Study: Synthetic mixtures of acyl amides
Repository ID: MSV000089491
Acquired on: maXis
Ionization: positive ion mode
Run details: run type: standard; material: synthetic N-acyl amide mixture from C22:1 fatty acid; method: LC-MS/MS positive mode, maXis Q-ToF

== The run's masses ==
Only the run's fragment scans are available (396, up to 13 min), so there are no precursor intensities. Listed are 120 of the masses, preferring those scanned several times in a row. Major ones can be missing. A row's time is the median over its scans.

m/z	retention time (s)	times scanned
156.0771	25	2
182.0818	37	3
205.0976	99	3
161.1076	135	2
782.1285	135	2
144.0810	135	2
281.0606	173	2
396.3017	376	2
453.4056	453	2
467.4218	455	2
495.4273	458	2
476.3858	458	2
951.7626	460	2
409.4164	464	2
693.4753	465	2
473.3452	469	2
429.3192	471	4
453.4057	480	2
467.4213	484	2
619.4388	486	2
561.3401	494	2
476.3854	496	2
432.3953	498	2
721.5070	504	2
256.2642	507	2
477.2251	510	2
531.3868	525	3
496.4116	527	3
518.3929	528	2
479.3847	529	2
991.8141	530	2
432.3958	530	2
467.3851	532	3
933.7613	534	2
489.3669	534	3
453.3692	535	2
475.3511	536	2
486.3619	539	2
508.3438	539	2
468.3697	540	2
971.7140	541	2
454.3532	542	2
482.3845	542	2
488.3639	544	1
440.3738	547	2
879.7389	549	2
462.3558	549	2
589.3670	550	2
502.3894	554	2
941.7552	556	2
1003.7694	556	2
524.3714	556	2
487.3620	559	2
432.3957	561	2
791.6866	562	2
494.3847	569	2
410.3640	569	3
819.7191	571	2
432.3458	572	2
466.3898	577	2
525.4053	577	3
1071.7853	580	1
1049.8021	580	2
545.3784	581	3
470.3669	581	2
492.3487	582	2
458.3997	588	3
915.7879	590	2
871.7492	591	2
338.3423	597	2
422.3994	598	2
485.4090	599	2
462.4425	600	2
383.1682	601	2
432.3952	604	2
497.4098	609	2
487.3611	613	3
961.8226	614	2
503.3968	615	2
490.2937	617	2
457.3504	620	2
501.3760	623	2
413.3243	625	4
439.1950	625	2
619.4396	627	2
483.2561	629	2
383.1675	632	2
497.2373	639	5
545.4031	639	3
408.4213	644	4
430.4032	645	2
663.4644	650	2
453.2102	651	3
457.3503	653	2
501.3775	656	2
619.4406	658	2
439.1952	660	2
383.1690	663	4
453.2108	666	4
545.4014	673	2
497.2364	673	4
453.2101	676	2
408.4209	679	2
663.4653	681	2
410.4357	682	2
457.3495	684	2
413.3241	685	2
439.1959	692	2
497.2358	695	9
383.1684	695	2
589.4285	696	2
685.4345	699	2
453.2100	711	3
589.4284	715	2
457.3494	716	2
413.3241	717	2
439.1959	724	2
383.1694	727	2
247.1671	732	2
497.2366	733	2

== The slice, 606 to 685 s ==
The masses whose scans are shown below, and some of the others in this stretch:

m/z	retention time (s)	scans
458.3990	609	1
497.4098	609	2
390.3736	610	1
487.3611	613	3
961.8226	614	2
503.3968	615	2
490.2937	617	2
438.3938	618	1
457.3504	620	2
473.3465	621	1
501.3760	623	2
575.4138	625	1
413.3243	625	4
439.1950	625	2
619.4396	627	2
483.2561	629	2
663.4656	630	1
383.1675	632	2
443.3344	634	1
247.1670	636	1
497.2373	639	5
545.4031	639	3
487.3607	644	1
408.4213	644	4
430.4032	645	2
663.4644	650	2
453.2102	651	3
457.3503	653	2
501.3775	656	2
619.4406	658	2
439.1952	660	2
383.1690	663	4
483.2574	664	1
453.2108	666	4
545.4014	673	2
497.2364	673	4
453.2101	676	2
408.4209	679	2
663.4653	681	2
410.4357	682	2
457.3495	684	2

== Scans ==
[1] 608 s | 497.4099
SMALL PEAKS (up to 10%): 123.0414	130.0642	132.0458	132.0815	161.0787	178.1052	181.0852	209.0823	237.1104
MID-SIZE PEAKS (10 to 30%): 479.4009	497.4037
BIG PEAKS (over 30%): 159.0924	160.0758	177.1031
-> C32H53N2O2+; most likely C32H52N2O2 as [M+H]+. No structure assigned. Estimated probability 0.93. Class: Indoles and derivatives.
Annotated peaks:
  132.0815 C9H10N+
  159.0924 C10H11N2+
  160.0758 C10H10NO+
  177.1031 C10H13N2O+
  479.4009 C32H51N2O+

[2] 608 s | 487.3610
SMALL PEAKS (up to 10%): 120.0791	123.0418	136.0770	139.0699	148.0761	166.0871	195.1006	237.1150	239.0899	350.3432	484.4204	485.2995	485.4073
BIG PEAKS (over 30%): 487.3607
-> Fragments with one fitting formula: 166.0871 C9H12NO2+.

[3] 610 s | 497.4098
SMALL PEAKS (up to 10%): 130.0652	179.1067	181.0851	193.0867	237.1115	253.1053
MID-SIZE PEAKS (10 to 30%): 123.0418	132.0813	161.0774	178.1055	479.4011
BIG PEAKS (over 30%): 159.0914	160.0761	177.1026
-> C32H53N2O2+; most likely C32H52N2O2 as [M+H]+. No structure assigned. Estimated probability 0.92.
Annotated peaks:
  130.0652 C9H8N+
  132.0813 C9H10N+
  159.0914 C10H11N2+
  160.0761 C10H10NO+
  177.1026 C10H13N2O+
  479.4011 C32H51N2O+

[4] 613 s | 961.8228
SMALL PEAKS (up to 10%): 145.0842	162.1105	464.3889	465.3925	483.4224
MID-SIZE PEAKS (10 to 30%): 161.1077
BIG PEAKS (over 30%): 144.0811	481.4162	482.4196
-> Possibly a dimer of the ion at 481.4162. Fragments with one fitting formula: 161.1077 C10H13N2+, 144.0811 C10H10N+.

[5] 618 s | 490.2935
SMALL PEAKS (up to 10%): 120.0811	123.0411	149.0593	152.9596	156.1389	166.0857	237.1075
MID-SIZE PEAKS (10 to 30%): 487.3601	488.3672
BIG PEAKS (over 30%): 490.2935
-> Fragments with one fitting formula: 156.1389 C9H18NO+, 120.0811 C8H10N+. Commonly read as 120.0811 (phenylalanine immonium), though other structures fit.

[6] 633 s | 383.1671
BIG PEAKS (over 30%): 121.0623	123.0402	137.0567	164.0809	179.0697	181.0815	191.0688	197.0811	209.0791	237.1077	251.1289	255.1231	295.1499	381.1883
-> C17H28NaO8+; most likely C17H28O8 as [M+Na]+. No structure assigned. A better scan would help confirm this. Estimated probability 0.83.
Annotated peaks:
  121.0623 C6H10NaO+
  137.0567 C6H10NaO2+
  179.0697 C10H11O3+
  191.0688 C9H12NaO3+
  197.0811 C10H13O4+
  209.0791 C9H14NaO4+
  251.1289 C14H19O4+
  255.1231 C13H19O5+

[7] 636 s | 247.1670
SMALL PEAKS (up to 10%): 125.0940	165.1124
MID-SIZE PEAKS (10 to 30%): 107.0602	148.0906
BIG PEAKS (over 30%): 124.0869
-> Ion formula probably C12H19N6+. Estimated probability 0.74.
Annotated peaks:
  107.0602 C6H7N2+
  124.0869 C6H10N3+

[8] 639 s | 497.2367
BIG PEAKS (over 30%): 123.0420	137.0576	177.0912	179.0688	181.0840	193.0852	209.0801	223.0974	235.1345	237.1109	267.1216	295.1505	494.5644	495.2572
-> C23H38NaO10+; most likely C23H38O10 as [M+Na]+. No structure assigned. A better scan would help confirm this. Estimated probability 0.81.
Annotated peaks:
  137.0576 C6H10NaO2+
  177.0912 C11H13O2+
  179.0688 C8H12NaO3+
  181.0840 C8H14NaO3+
  223.0974 C12H15O4+
  237.1109 C11H18NaO4+
  267.1216 C12H20NaO5+

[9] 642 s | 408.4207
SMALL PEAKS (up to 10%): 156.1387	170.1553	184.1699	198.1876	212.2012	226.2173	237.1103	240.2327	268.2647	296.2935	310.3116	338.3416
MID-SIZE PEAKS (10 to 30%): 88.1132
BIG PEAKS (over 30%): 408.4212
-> Tentatively CCCCCCCCC=CCCCCCCCCCCCC(=O)NCCCCC or a related isomer (C27H53NO, [M+H]+). Estimated probability 0.59. Class: Fatty Acyls.
Annotated peaks:
  88.1132 C5H14N+
  156.1387 C9H18NO+
  184.1699 C11H22NO+
  212.2012 C13H26NO+
  226.2173 C14H28NO+
  240.2327 C15H30NO+
  268.2647 C17H34NO+
  310.3116 C20H40NO+
  338.3416 C22H44NO+
  408.4212 C27H54NO+ precursor

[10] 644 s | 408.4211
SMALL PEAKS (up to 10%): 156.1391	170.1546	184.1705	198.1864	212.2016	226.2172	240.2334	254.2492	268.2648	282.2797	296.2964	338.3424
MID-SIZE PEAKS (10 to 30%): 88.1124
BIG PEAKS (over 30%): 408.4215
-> Lipid *NCCCCC with * = one 22:1 acyl chain (C27H53NO, [M+H]+), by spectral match.
Annotated peaks:
  88.1124 C5H14N+
  156.1391 C9H18NO+
  170.1546 C10H20NO+
  184.1705 C11H22NO+
  198.1864 C12H24NO+
  212.2016 C13H26NO+
  226.2172 C14H28NO+
  240.2334 C15H30NO+
  254.2492 C16H32NO+
  268.2648 C17H34NO+
  282.2797 C18H36NO+
  296.2964 C19H38NO+
  338.3424 C22H44NO+
  408.4215 C27H54NO+ precursor

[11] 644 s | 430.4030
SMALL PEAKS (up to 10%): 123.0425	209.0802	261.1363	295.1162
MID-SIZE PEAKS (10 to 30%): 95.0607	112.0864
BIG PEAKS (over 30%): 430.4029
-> Elutes with scan 9, and the two masses fit one molecule, C27H53NO, as [M+H]+ there and [M+Na]+ here. That would make the ion C27H53NNaO+.

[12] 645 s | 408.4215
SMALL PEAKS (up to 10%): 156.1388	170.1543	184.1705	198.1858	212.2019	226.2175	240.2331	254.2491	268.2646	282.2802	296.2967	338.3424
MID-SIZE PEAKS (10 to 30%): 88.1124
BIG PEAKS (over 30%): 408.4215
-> Lipid *NCCCCC with * = one 22:1 acyl chain (C27H53NO, [M+H]+), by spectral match.
Annotated peaks:
  88.1124 C5H14N+
  156.1388 C9H18NO+
  170.1543 C10H20NO+
  184.1705 C11H22NO+
  198.1858 C12H24NO+
  212.2019 C13H26NO+
  226.2175 C14H28NO+
  240.2331 C15H30NO+
  254.2491 C16H32NO+
  268.2646 C17H34NO+
  282.2802 C18H36NO+
  296.2967 C19H38NO+
  338.3424 C22H44NO+
  408.4215 C27H54NO+ precursor

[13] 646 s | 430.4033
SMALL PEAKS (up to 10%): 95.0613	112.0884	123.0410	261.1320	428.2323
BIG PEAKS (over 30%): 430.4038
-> Elutes with scan 9, and the two masses fit one molecule, C27H53NO, as [M+H]+ there and [M+Na]+ here. So this ion is probably C27H53NNaO+.

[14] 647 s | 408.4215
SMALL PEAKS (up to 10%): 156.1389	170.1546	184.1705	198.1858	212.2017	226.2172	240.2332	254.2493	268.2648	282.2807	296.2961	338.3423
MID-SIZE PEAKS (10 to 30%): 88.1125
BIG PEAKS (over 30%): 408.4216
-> *NCCCCC with * = one 22:1 acyl chain, C27H53NO, [M+H]+ (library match).
Annotated peaks:
  88.1125 C5H14N+
  156.1389 C9H18NO+
  170.1546 C10H20NO+
  184.1705 C11H22NO+
  198.1858 C12H24NO+
  212.2017 C13H26NO+
  226.2172 C14H28NO+
  240.2332 C15H30NO+
  254.2493 C16H32NO+
  268.2648 C17H34NO+
  282.2807 C18H36NO+
  296.2961 C19H38NO+
  338.3423 C22H44NO+
  408.4216 C27H54NO+ precursor

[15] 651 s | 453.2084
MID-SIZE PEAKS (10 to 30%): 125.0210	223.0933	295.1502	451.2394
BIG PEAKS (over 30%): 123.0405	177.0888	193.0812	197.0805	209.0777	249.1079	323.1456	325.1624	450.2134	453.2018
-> Ion formula probably C21H34NaO9+. A better scan would help confirm this.

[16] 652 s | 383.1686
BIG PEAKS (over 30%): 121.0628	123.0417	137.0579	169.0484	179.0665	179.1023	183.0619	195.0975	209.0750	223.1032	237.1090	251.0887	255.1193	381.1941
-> Ion formula probably C17H28NaO8+. A better scan would help confirm this.

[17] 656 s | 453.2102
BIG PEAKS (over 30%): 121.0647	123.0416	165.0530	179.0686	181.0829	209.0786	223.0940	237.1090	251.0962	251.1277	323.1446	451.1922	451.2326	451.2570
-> Ion formula probably C21H34NaO9+. Estimated probability 0.79.
Annotated peaks:
  121.0647 C8H9O+
  165.0530 C7H10NaO3+
  179.0686 C8H12NaO3+
  181.0829 C8H14NaO3+
  209.0786 C9H14NaO4+
  223.0940 C10H16NaO4+
  251.1277 C14H19O4+

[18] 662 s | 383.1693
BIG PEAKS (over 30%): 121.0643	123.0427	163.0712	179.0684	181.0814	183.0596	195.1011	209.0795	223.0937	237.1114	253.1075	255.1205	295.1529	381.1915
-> C17H28NaO8+; most likely C17H28O8 as [M+Na]+. No structure assigned. Estimated probability 0.87.
Annotated peaks:
  121.0643 C8H9O+
  179.0684 C8H12NaO3+
  195.1011 C11H15O3+
  209.0795 C9H14NaO4+
  223.0937 C10H16NaO4+
  253.1075 C13H17O5+
  255.1205 C11H20NaO5+
  295.1529 C14H24NaO5+

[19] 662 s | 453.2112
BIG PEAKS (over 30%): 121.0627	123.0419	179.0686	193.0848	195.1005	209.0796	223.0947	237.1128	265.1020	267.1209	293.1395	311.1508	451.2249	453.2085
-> Ion formula probably C21H34NaO9+. A better scan would help confirm this. Estimated probability 0.68.
Annotated peaks:
  121.0627 C6H10NaO+
  179.0686 C8H12NaO3+
  193.0848 C9H14NaO3+
  195.1005 C9H16NaO3+
  209.0796 C9H14NaO4+
  223.0947 C10H16NaO4+
  237.1128 C13H17O4+
  267.1209 C12H20NaO5+
  293.1395 C16H21O5+
  311.1508 C16H23O6+
  453.2085 C21H34NaO9+ precursor

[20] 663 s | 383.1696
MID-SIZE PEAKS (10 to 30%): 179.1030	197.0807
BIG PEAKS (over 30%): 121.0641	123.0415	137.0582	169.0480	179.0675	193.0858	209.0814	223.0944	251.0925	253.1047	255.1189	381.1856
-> C17H28NaO8+; most likely C17H28O8 as [M+Na]+. No structure assigned. Estimated probability 0.85.
Annotated peaks:
  121.0641 C8H9O+
  137.0582 C6H10NaO2+
  169.0480 C6H10NaO4+
  179.0675 C8H12NaO3+
  193.0858 C11H13O3+
  197.0807 C10H13O4+
  209.0814 C11H13O4+
  223.0944 C10H16NaO4+
  253.1047 C11H18NaO5+

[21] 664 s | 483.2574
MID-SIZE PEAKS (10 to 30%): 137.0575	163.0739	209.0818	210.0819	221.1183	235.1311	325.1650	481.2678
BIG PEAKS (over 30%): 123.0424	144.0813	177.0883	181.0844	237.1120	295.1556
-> Fragments with one fitting formula: 144.0813 C10H10N+.

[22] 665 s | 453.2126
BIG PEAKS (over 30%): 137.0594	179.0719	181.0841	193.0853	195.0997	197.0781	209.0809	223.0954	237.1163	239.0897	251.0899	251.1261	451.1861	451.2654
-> Ion formula probably C21H34NaO9+. A better scan would help confirm this. Estimated probability 0.68.
Annotated peaks:
  137.0594 C8H9O2+
  181.0841 C8H14NaO3+
  193.0853 C11H13O3+
  195.0997 C9H16NaO3+
  197.0781 C8H14NaO4+
  209.0809 C11H13O4+
  223.0954 C10H16NaO4+
  239.0897 C10H16NaO5+
  251.0899 C11H16NaO5+
  251.1261 C12H20NaO4+

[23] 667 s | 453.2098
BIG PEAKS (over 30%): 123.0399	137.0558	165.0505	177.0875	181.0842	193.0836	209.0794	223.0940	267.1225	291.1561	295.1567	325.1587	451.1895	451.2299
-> Ion formula probably C21H34NaO9+. Estimated probability 0.71.
Annotated peaks:
  181.0842 C8H14NaO3+
  193.0836 C9H14NaO3+
  209.0794 C9H14NaO4+
  223.0940 C10H16NaO4+
  267.1225 C14H19O5+
  291.1561 C15H24NaO4+

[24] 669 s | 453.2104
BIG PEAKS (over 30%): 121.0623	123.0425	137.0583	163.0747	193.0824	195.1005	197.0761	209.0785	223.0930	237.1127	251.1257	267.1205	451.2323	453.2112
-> Ion formula probably C21H34NaO9+. Estimated probability 0.56.
Annotated peaks:
  121.0623 C6H10NaO+
  137.0583 C6H10NaO2+
  163.0747 C10H11O2+
  195.1005 C9H16NaO3+
  209.0785 C9H14NaO4+
  237.1127 C13H17O4+
  251.1257 C12H20NaO4+
  267.1205 C12H20NaO5+
  453.2112 C21H34NaO9+ precursor

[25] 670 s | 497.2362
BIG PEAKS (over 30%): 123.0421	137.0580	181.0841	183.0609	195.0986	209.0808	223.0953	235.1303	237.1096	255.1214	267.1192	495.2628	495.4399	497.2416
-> Ion formula probably C23H38NaO10+. Estimated probability 0.67.
Annotated peaks:
  137.0580 C6H10NaO2+
  181.0841 C8H14NaO3+
  195.0986 C9H16NaO3+
  209.0808 C11H13O4+
  223.0953 C10H16NaO4+
  235.1303 C12H20NaO3+
  237.1096 C11H18NaO4+
  255.1214 C11H20NaO5+
  497.2416 C23H38NaO10+ precursor

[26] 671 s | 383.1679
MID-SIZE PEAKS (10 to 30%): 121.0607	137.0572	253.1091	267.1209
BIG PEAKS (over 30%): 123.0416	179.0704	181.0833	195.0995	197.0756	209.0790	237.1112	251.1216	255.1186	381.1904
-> C17H28NaO8+; most likely C17H28O8 as [M+Na]+. No structure assigned. Estimated probability 0.86.
Annotated peaks:
  137.0572 C6H10NaO2+
  179.0704 C10H11O3+
  181.0833 C8H14NaO3+
  195.0995 C9H16NaO3+
  209.0790 C9H14NaO4+
  267.1209 C12H20NaO5+

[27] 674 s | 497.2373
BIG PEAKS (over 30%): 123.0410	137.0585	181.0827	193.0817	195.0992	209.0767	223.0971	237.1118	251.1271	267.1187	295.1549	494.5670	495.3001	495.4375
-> C23H38NaO10+; most likely C23H38O10 as [M+Na]+. No structure assigned. A better scan would help confirm this. Estimated probability 0.74.
Annotated peaks:
  137.0585 C6H10NaO2+
  195.0992 C9H16NaO3+
  223.0971 C12H15O4+
  237.1118 C13H17O4+
  251.1271 C14H19O4+
  295.1549 C16H23O5+

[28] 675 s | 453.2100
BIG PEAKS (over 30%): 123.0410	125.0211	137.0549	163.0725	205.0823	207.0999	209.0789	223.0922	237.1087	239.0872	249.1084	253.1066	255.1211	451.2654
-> Ion formula probably C21H34NaO9+. A better scan would help confirm this.

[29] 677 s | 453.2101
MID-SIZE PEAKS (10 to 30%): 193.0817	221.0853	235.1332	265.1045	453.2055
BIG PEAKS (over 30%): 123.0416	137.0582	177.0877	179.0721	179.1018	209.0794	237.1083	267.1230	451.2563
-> C21H34NaO9+; most likely C21H34O9 as [M+Na]+. No structure assigned. Estimated probability 0.73.
Annotated peaks:
  137.0582 C6H10NaO2+
  209.0794 C9H14NaO4+
  235.1332 C14H19O3+
  265.1045 C12H18NaO5+
  267.1230 C14H19O5+
  453.2055 C21H34NaO9+ precursor

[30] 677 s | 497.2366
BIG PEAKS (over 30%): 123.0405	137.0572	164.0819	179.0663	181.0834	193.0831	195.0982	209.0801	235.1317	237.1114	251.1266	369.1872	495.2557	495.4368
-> Ion formula probably C23H38NaO10+. A better scan would help confirm this.

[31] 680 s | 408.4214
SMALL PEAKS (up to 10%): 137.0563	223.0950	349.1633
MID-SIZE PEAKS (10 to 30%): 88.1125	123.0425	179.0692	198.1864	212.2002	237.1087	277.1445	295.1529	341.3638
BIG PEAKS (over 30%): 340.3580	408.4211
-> Losses from the precursor: C5H8 to 340.3580. Fragments with one fitting formula: 88.1125 C5H14N+.

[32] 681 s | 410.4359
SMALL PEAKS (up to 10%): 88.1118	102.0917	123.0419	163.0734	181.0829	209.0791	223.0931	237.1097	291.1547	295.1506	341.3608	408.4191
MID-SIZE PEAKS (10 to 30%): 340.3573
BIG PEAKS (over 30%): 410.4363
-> Tentatively N-octadecylnonanamide, CCCCCCCCCCCCCCCCCCNC(=O)CCCCCCCC or a related isomer (C27H55NO, [M+H]+).

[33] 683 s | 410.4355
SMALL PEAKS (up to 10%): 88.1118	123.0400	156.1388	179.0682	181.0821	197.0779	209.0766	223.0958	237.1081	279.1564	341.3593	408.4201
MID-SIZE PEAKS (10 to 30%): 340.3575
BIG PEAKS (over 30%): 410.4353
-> [M+H]+ of C27H55NO; probably N-pentyldocosanamide, CCCCCCCCCCCCCCCCCCCCCC(=O)NCCCCC or a near isomer.

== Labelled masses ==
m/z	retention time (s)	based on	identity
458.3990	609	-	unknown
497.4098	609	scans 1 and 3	probably C32H52N2O2 [M+H]+
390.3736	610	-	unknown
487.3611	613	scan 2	unknown
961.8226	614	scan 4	unknown
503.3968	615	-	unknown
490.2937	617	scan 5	unknown
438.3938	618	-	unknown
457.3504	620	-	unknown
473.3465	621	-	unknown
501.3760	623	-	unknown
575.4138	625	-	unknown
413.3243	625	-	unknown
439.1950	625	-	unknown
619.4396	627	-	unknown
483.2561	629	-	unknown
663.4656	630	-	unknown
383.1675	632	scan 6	probably C17H28O8 [M+Na]+
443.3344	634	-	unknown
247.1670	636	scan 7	tentatively C12H19N6+
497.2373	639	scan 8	probably C23H38O10 [M+Na]+
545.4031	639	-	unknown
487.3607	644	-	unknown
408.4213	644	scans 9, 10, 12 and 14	tentatively CCCCCCCCC=CCCCCCCCCCCCC(=O)NCCCCC or an isomer, C27H53NO [M+H]+, usually a lab contaminant
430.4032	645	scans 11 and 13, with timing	probably [M+Na]+ of the molecule that gives 408.4213 (tentatively CCCCCCCCC=CCCCCCCCCCCCC(=O)NCCCCC or an isomer), usually a lab contaminant
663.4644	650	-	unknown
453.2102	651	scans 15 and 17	tentatively C21H34NaO9+
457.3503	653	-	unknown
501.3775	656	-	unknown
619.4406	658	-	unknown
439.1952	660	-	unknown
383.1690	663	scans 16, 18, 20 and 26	probably C17H28O8 [M+Na]+
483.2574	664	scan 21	unknown
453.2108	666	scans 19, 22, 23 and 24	tentatively C21H34NaO9+
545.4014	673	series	likely an ethoxylated polymer, in a series 44.026 Da apart in neutral mass
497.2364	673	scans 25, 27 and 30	probably C23H38O10 [M+Na]+
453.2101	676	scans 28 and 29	probably C21H34O9 [M+Na]+
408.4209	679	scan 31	unknown
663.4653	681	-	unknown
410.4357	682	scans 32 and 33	likely N-pentyldocosanamide or an isomer, C27H55NO [M+H]+
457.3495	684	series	likely an ethoxylated polymer, in a series 44.026 Da apart in neutral mass

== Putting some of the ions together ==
- At 644 s, 2 masses probably come from one molecule, tentatively CCCCCCCCC=CCCCCCCCCCCCC(=O)NCCCCC or an isomer (C27H53NO), usually a lab contaminant: 408.4213 [M+H]+ and 430.4032 [M+Na]+.